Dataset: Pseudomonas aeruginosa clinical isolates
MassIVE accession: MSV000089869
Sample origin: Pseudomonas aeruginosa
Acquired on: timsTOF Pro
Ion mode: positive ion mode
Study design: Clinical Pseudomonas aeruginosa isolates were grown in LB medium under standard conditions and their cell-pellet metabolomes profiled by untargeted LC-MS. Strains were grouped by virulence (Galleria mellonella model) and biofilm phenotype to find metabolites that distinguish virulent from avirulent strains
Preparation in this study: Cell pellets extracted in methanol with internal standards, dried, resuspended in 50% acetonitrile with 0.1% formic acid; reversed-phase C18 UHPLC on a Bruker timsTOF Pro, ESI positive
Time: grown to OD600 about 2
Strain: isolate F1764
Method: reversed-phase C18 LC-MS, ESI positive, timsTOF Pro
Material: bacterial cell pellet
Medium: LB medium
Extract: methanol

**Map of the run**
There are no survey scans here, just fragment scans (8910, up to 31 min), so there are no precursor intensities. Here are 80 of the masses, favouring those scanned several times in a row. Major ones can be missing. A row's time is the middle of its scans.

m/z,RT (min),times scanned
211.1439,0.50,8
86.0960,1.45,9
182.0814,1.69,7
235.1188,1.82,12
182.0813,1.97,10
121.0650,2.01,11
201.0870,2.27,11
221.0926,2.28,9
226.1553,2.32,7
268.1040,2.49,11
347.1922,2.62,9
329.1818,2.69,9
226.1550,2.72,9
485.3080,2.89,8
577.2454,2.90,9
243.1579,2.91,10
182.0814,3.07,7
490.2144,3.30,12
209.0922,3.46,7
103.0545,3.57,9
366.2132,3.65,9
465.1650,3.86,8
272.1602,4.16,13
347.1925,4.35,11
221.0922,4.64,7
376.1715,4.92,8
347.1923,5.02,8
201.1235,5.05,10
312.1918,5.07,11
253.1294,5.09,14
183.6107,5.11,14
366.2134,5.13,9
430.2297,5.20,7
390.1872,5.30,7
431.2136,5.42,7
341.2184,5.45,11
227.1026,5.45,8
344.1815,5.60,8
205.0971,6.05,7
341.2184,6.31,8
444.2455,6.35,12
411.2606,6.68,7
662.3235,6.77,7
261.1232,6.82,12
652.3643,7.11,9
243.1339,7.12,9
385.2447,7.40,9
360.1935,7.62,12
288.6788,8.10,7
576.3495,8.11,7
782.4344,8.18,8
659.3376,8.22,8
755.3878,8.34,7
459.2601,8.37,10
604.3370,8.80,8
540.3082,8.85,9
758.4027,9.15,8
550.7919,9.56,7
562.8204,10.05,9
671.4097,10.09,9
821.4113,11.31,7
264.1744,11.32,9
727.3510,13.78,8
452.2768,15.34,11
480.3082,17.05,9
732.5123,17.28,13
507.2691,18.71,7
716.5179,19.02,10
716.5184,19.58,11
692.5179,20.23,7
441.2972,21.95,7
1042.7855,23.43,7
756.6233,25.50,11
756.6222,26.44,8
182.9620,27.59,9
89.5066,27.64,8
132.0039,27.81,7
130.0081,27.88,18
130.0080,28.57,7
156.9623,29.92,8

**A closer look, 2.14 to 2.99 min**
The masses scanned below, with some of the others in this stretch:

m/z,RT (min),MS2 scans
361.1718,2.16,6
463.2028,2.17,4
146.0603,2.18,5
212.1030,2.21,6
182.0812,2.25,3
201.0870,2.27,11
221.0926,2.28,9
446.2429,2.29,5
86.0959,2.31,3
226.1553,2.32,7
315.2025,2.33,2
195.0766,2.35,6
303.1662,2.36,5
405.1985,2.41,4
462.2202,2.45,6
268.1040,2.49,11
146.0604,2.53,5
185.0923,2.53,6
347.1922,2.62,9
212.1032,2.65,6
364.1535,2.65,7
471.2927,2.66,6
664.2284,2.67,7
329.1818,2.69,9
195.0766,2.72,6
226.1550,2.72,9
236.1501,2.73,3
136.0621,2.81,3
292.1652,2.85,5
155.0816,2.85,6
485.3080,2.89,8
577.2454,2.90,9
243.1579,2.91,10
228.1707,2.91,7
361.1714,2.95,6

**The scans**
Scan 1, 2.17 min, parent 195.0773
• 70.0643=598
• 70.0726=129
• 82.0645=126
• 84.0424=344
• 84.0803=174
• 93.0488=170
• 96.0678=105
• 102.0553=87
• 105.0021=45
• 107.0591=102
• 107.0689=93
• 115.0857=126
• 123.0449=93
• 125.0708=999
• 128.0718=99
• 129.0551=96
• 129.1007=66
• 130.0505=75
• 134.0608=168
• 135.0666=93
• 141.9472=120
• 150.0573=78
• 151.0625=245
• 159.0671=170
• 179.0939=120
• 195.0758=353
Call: Ion C9H11N2O3+, likely [M+H]+ of C9H10N2O3; structure open. This scan alone may not settle the call. (p = 0.77).
Peak assignments: m/z 70.0643 C4H8N+; m/z 82.0645 C5H8N+; m/z 102.0553 C4H8NO2+ loss of C5H3NO; m/z 123.0449 C7H7O2+ loss of C2H4N2O; m/z 125.0708 C6H9N2O+ loss of C3H2O2; m/z 129.0551 C6H9O3+ loss of C3H2N2; m/z 130.0505 C5H8NO3+ loss of C4H3N; m/z 134.0608 C8H8NO+ loss of CH3NO2; m/z 151.0625 C8H9NO2+•; m/z 195.0758 precursor

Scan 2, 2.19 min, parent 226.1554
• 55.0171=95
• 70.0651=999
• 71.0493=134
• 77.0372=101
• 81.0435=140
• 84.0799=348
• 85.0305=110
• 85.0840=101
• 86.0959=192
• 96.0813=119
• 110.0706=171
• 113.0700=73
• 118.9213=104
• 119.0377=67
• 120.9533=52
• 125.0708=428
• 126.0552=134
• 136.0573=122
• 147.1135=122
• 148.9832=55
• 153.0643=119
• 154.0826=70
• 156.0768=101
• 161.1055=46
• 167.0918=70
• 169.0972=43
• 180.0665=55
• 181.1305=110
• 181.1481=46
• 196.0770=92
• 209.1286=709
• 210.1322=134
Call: Tentative composition C11H20N3O2+. (p = 0.84).
Peak assignments: m/z 55.0171 C3H3O+; m/z 70.0651 C4H8N+; m/z 71.0493 C4H7O+; m/z 84.0799 C5H10N+; m/z 86.0959 C5H12N+; m/z 96.0813 C6H10N+; m/z 110.0706 C5H8N3+; m/z 113.0700 C5H9N2O+; m/z 125.0708 C6H9N2O+; m/z 126.0552 C6H8NO2+; m/z 147.1135 C6H15N2O2+ loss of C5H5N; m/z 156.0768 C6H10N3O2+ loss of C5H10; m/z 169.0972 C8H13N2O2+ loss of C3H7N; m/z 209.1286 C11H17N2O2+ loss of NH3

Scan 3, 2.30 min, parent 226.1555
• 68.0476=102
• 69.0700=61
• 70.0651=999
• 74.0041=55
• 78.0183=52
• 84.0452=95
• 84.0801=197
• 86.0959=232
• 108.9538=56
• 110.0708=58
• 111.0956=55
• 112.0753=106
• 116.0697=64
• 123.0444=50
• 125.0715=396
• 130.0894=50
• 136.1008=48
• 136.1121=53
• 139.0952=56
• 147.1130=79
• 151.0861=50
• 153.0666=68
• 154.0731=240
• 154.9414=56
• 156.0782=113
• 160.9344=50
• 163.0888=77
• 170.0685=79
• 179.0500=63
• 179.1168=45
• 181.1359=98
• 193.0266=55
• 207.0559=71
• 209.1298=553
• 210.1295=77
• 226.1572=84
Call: Tentative composition C11H20N3O2+. (p = 0.79).
Peak assignments: m/z 69.0700 C5H9+; m/z 70.0651 C4H8N+; m/z 84.0452 C4H6NO+; m/z 84.0801 C5H10N+; m/z 86.0959 C5H12N+; m/z 110.0708 C5H8N3+; m/z 112.0753 C6H10NO+; m/z 123.0444 C7H7O2+; m/z 125.0715 C6H9N2O+; m/z 136.1121 C9H14N+ loss of C2H6N2O2; m/z 147.1130 C6H15N2O2+ loss of C5H5N; m/z 151.0861 C8H11N2O+ loss of C3H9NO; m/z 153.0666 C7H9N2O2+ loss of C4H11N; m/z 154.0731 C7H10N2O2+•; m/z 209.1298 C11H17N2O2+ loss of NH3; m/z 226.1572 precursor

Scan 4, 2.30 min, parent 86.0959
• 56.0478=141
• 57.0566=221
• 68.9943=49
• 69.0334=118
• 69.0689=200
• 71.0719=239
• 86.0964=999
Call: The ion is C5H12N+. This scan alone may not settle the call.

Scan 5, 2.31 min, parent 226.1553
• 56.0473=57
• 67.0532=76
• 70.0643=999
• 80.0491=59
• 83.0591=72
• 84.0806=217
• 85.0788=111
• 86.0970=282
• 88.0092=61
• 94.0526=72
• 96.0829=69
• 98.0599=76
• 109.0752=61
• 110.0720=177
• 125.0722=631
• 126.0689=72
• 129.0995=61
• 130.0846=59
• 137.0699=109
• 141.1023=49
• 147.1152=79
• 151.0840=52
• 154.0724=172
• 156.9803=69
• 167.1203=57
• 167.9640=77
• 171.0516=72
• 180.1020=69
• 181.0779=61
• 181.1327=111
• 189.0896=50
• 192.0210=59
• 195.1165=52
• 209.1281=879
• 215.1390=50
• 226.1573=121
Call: Ion C11H20N3O2+, likely [M+H]+ of C11H19N3O2; structure open. (p = 0.83). Likely class: Carboxylic acids and derivatives.
Peak assignments: m/z 70.0643 C4H8N+; m/z 80.0491 C5H6N+; m/z 84.0806 C5H10N+; m/z 86.0970 C5H12N+; m/z 98.0599 C5H8NO+; m/z 109.0752 C6H9N2+; m/z 110.0720 C5H8N3+; m/z 141.1023 C7H13N2O+ loss of C4H7NO; m/z 180.1020 C10H14NO2+ loss of CH6N2; m/z 181.1327 C10H17N2O+ loss of CH3NO; m/z 209.1281 C11H17N2O2+ loss of NH3; m/z 226.1573 precursor

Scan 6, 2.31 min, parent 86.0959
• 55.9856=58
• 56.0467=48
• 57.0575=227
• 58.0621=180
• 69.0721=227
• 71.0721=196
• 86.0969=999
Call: The ion is C5H12N+. This scan alone may not settle the call.

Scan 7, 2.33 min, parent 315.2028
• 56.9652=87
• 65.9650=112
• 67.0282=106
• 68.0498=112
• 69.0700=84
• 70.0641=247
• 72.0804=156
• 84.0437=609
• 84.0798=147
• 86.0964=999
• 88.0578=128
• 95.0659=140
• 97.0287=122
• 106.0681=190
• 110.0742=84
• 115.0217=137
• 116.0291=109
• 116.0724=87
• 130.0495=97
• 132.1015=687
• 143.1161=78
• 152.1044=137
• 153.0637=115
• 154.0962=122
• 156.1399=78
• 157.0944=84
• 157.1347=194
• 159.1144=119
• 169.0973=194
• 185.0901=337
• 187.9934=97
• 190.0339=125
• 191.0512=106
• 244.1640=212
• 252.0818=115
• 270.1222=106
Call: [M+H]+ of C14H26N4O4; probably alanylprolyllysine, CC(N)C(=O)N1CCCC1C(=O)NC(CCCCN)C(=O)O or a near isomer. This scan alone may not settle the call. (p = 0.76).
Peak assignments: m/z 67.0282 C3H3N2+; m/z 68.0498 C4H6N+; m/z 69.0700 C5H9+; m/z 72.0804 C4H10N+; m/z 84.0437 C4H6NO+; m/z 86.0964 C5H12N+; m/z 97.0287 C5H5O2+; m/z 130.0495 C5H8NO3+; m/z 132.1015 C6H14NO2+; m/z 169.0973 C8H13N2O2+
Possible structures for C14H26N4O4 [M+H]+ (probability): alanylprolyllysine, CC(N)C(=O)N1CCCC1C(=O)NC(CCCCN)C(=O)O, p=47%; none of these, p=53%

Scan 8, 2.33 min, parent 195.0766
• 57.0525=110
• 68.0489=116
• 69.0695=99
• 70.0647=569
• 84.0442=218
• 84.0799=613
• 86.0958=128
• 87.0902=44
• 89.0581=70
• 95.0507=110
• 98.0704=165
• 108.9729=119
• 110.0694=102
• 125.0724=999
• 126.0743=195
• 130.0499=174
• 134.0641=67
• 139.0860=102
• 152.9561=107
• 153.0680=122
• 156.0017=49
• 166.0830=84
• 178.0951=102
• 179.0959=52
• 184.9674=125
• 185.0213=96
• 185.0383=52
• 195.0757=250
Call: The ion is C9H11N2O3+. This scan alone may not settle the call.

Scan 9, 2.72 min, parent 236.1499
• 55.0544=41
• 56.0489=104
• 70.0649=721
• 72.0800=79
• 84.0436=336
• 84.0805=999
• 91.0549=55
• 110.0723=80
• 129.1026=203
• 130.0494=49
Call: The ion is C11H18N5O+. Another ion of the same compound would help confirm this. (p = 0.92).
Peak assignments: m/z 55.0544 C4H7+; m/z 56.0489 C3H6N+; m/z 70.0649 C4H8N+; m/z 72.0800 C4H10N+; m/z 84.0436 C4H6NO+; m/z 84.0805 C5H10N+; m/z 91.0549 C7H7+; m/z 110.0723 C5H8N3+; m/z 129.1026 C6H13N2O+

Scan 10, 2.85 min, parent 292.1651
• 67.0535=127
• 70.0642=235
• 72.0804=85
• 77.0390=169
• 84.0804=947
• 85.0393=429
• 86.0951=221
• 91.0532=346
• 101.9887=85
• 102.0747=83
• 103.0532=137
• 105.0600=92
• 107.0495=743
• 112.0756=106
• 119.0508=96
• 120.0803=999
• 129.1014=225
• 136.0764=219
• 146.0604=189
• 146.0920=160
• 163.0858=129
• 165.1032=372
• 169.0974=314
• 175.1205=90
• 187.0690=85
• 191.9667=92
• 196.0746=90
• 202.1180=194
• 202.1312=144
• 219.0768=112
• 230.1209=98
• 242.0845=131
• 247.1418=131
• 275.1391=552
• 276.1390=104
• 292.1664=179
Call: Tentative composition C15H22N3O3+. (p = 0.78).
Peak assignments: m/z 67.0535 C5H7+; m/z 70.0642 C4H8N+; m/z 72.0804 C4H10N+; m/z 77.0390 C6H5+; m/z 84.0804 C5H10N+; m/z 85.0393 C3H5N2O+; m/z 107.0495 C7H7O+; m/z 112.0756 C6H10NO+; m/z 120.0803 C8H10N+; m/z 129.1014 C6H13N2O+; m/z 136.0764 C8H10NO+; m/z 146.0604 C9H8NO+; m/z 146.0920 C5H12N3O2+; m/z 163.0858 C9H11N2O+; m/z 165.1032 C9H13N2O+; m/z 169.0974 C8H13N2O2+; m/z 196.0746 C13H10NO+; m/z 202.1180 C8H16N3O3+ loss of C7H6; m/z 219.0768 C11H11N2O3+ loss of C4H11N; m/z 275.1391 C15H19N2O3+ loss of NH3; m/z 292.1664 precursor

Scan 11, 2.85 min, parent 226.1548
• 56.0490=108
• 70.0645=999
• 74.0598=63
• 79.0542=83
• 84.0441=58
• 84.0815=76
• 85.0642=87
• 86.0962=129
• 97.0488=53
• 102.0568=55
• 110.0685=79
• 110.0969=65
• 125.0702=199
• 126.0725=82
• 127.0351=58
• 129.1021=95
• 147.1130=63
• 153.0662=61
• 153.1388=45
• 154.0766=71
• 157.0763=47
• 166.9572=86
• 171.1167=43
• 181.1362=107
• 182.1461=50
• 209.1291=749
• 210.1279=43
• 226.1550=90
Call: The ion is C11H20N3O2+. (p = 0.93).
Peak assignments: m/z 56.0490 C3H6N+; m/z 70.0645 C4H8N+; m/z 74.0598 C3H8NO+; m/z 79.0542 C6H7+; m/z 84.0441 C4H6NO+; m/z 84.0815 C5H10N+; m/z 85.0642 C5H9O+; m/z 86.0962 C5H12N+; m/z 110.0969 C7H12N+; m/z 125.0702 C6H9N2O+; m/z 129.1021 C6H13N2O+ loss of C5H7NO; m/z 147.1130 C6H15N2O2+ loss of C5H5N; m/z 153.0662 C7H9N2O2+ loss of C4H11N; m/z 153.1388 C9H17N2+ loss of C2H3NO2; m/z 209.1291 C11H17N2O2+ loss of NH3; m/z 226.1550 precursor

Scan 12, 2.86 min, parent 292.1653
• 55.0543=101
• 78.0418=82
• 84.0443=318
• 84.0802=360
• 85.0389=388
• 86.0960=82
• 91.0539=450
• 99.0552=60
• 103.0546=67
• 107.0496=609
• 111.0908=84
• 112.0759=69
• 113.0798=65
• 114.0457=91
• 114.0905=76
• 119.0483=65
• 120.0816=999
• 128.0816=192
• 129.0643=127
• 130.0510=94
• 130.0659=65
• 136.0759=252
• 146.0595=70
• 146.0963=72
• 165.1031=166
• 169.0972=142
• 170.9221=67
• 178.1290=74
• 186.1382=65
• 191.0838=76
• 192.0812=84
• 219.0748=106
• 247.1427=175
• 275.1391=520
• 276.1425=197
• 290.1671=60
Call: Tentative composition C15H22N3O3+. (p = 0.78).
Peak assignments: m/z 55.0543 C4H7+; m/z 84.0443 C4H6NO+; m/z 84.0802 C5H10N+; m/z 85.0389 C3H5N2O+; m/z 86.0960 C5H12N+; m/z 91.0539 C7H7+; m/z 99.0552 C4H7N2O+; m/z 103.0546 C8H7+; m/z 107.0496 C7H7O+; m/z 111.0908 C6H11N2+; m/z 112.0759 C6H10NO+; m/z 114.0905 C6H12NO+; m/z 119.0483 C8H7O+; m/z 120.0816 C8H10N+; m/z 128.0816 C5H10N3O+; m/z 130.0659 C9H8N+; m/z 136.0759 C8H10NO+; m/z 146.0595 C9H8NO+; m/z 146.0963 C10H12N+; m/z 165.1031 C9H13N2O+; m/z 169.0972 C8H13N2O2+; m/z 192.0812 C14H10N+; m/z 275.1391 C15H19N2O3+ loss of NH3

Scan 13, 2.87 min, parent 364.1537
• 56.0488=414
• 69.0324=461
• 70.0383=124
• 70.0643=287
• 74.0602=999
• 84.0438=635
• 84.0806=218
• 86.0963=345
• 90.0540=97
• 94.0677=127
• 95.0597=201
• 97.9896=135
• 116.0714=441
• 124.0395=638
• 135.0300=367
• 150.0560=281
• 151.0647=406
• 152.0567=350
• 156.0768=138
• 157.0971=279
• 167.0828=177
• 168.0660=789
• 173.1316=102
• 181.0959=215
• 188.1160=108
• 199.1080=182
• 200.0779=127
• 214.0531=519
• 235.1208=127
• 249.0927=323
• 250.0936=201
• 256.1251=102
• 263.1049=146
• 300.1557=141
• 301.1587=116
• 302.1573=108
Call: Tentative composition C14H26N3O6S+. (p = 0.58).
Peak assignments: m/z 56.0488 C3H6N+; m/z 70.0643 C4H8N+; m/z 74.0602 C3H8NO+; m/z 84.0438 C4H6NO+; m/z 84.0806 C5H10N+; m/z 86.0963 C5H12N+; m/z 90.0540 C3H8NO2+; m/z 95.0597 C5H7N2+; m/z 116.0714 C5H10NO2+; m/z 124.0395 C6H6NO2+; m/z 150.0560 C8H8NO2+; m/z 156.0768 C6H10N3O2+; m/z 157.0971 C7H13N2O2+; m/z 168.0660 C8H10NO3+; m/z 173.1316 C13H17+; m/z 199.1080 C9H15N2O3+; m/z 214.0531 C9H12NO3S+; m/z 235.1208 C13H17NO3+•; m/z 249.0927 C12H15N3OS+•; m/z 250.0936 C12H14N2O4+•; m/z 256.1251 C12H20N2O2S+•; m/z 263.1049 C10H19N2O4S+; m/z 300.1557 C13H22N3O5+ loss of CH4OS
Possible structures for C14H25N3O6S [M+H]+ (probability): CC(O)C(N)C(=O)NC(CCS(C)=O)C(=O)N1CCCC1C(=O)O (in silico), p=5%; CC(O)C(NC(=O)C(N)CCS(C)=O)C(=O)N1CCCC1C(=O)O (in silico), p=5%; CC(O)C(N)C(=O)N1CCCC1C(=O)NC(CCS(C)=O)C(=O)O (in silico), p=3%; none of these, p=87%

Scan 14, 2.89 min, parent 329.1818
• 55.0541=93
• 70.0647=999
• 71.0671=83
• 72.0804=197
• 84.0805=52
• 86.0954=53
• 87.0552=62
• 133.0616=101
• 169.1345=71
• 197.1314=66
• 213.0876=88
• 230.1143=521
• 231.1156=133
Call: Tentatively Val-Pro-Asn, CC(C)C(N)C(=O)N1CCCC1C(=O)NC(CC(N)=O)C(=O)O or a related isomer (C14H24N4O5, [M+H]+). (p = 0.51).
Peak assignments: m/z 55.0541 C4H7+; m/z 70.0647 C4H8N+; m/z 72.0804 C4H10N+; m/z 84.0805 C5H10N+; m/z 87.0552 C3H7N2O+; m/z 133.0616 C4H9N2O3+; m/z 169.1345 C9H17N2O+; m/z 213.0876 C9H13N2O4+; m/z 230.1143 C9H16N3O4+ loss of C5H9NO

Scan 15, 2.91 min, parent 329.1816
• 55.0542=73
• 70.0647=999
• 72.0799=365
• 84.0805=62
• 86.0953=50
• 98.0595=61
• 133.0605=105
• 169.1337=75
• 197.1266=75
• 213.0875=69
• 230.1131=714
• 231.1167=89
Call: Tentatively Val-Pro-Asn, CC(C)C(N)C(=O)N1CCCC1C(=O)NC(CC(N)=O)C(=O)O or a related isomer (C14H24N4O5, [M+H]+). (p = 0.51).
Peak assignments: m/z 55.0542 C4H7+; m/z 70.0647 C4H8N+; m/z 72.0799 C4H10N+; m/z 84.0805 C5H10N+; m/z 98.0595 C5H8NO+; m/z 133.0605 C4H9N2O3+; m/z 169.1337 C9H17N2O+; m/z 213.0875 C9H13N2O4+; m/z 230.1131 C9H16N3O4+ loss of C5H9NO

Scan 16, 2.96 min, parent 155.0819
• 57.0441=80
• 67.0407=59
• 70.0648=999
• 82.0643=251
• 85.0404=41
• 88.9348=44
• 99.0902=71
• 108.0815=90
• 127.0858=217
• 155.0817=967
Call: [M+H]+ of C7H10N2O2; probably Cyclo-prolylglycine, O=C1NCC(=O)N2CCCC12 or a near isomer. (p = 0.87). Likely class: Carboxylic acids and derivatives.
Peak assignments: m/z 57.0441 C2H5N2+ loss of C5H6O2; m/z 70.0648 C4H8N+ loss of C3H3NO2; m/z 82.0643 C5H8N+ loss of C2H3NO2; m/z 85.0404 C3H5N2O+ loss of C4H6O; m/z 127.0858 C6H11N2O+ loss of CO; m/z 155.0817 precursor

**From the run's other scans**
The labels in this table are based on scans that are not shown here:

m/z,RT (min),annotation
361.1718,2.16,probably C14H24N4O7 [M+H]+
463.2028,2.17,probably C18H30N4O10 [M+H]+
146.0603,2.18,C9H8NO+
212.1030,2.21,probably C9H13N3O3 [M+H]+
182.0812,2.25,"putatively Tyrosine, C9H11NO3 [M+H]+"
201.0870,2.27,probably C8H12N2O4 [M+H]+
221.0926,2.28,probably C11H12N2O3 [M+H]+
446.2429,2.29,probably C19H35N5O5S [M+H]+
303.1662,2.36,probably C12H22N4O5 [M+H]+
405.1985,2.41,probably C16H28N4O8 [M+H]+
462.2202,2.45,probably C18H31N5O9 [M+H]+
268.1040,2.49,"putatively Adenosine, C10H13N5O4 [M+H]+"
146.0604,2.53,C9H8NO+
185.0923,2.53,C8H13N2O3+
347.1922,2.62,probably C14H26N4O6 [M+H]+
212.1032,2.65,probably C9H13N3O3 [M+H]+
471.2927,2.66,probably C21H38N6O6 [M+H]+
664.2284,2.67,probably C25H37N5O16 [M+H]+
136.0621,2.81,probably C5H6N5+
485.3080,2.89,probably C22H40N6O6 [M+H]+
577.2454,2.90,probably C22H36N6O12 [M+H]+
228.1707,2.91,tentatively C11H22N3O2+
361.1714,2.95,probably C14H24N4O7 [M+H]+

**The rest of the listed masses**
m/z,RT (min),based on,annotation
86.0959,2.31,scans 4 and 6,probably C5H12N+
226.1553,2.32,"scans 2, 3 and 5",probably C11H19N3O2 [M+H]+
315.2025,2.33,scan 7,"likely alanylprolyllysine or an isomer, C14H26N4O4 [M+H]+"
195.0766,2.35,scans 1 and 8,probably C9H10N2O3 [M+H]+
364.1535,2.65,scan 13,tentatively C14H26N3O6S+
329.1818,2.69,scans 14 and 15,"tentatively Val-Pro-Asn or an isomer, C14H24N4O5 [M+H]+"
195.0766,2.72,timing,probably [M+H-NH3]+ of the molecule that gives 212.1032 (C9H13N3O3)
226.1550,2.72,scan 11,C11H20N3O2+
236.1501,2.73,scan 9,probably C11H18N5O+
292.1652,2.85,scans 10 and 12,tentatively C15H22N3O3+
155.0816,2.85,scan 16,"likely Cyclo-prolylglycine or an isomer, C7H10N2O2 [M+H]+"
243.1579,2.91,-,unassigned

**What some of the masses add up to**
- At 2.65 min, 2 masses probably come from one molecule, C9H13N3O3: 212.1032 [M+H]+ and 195.0766 [M+H-NH3]+.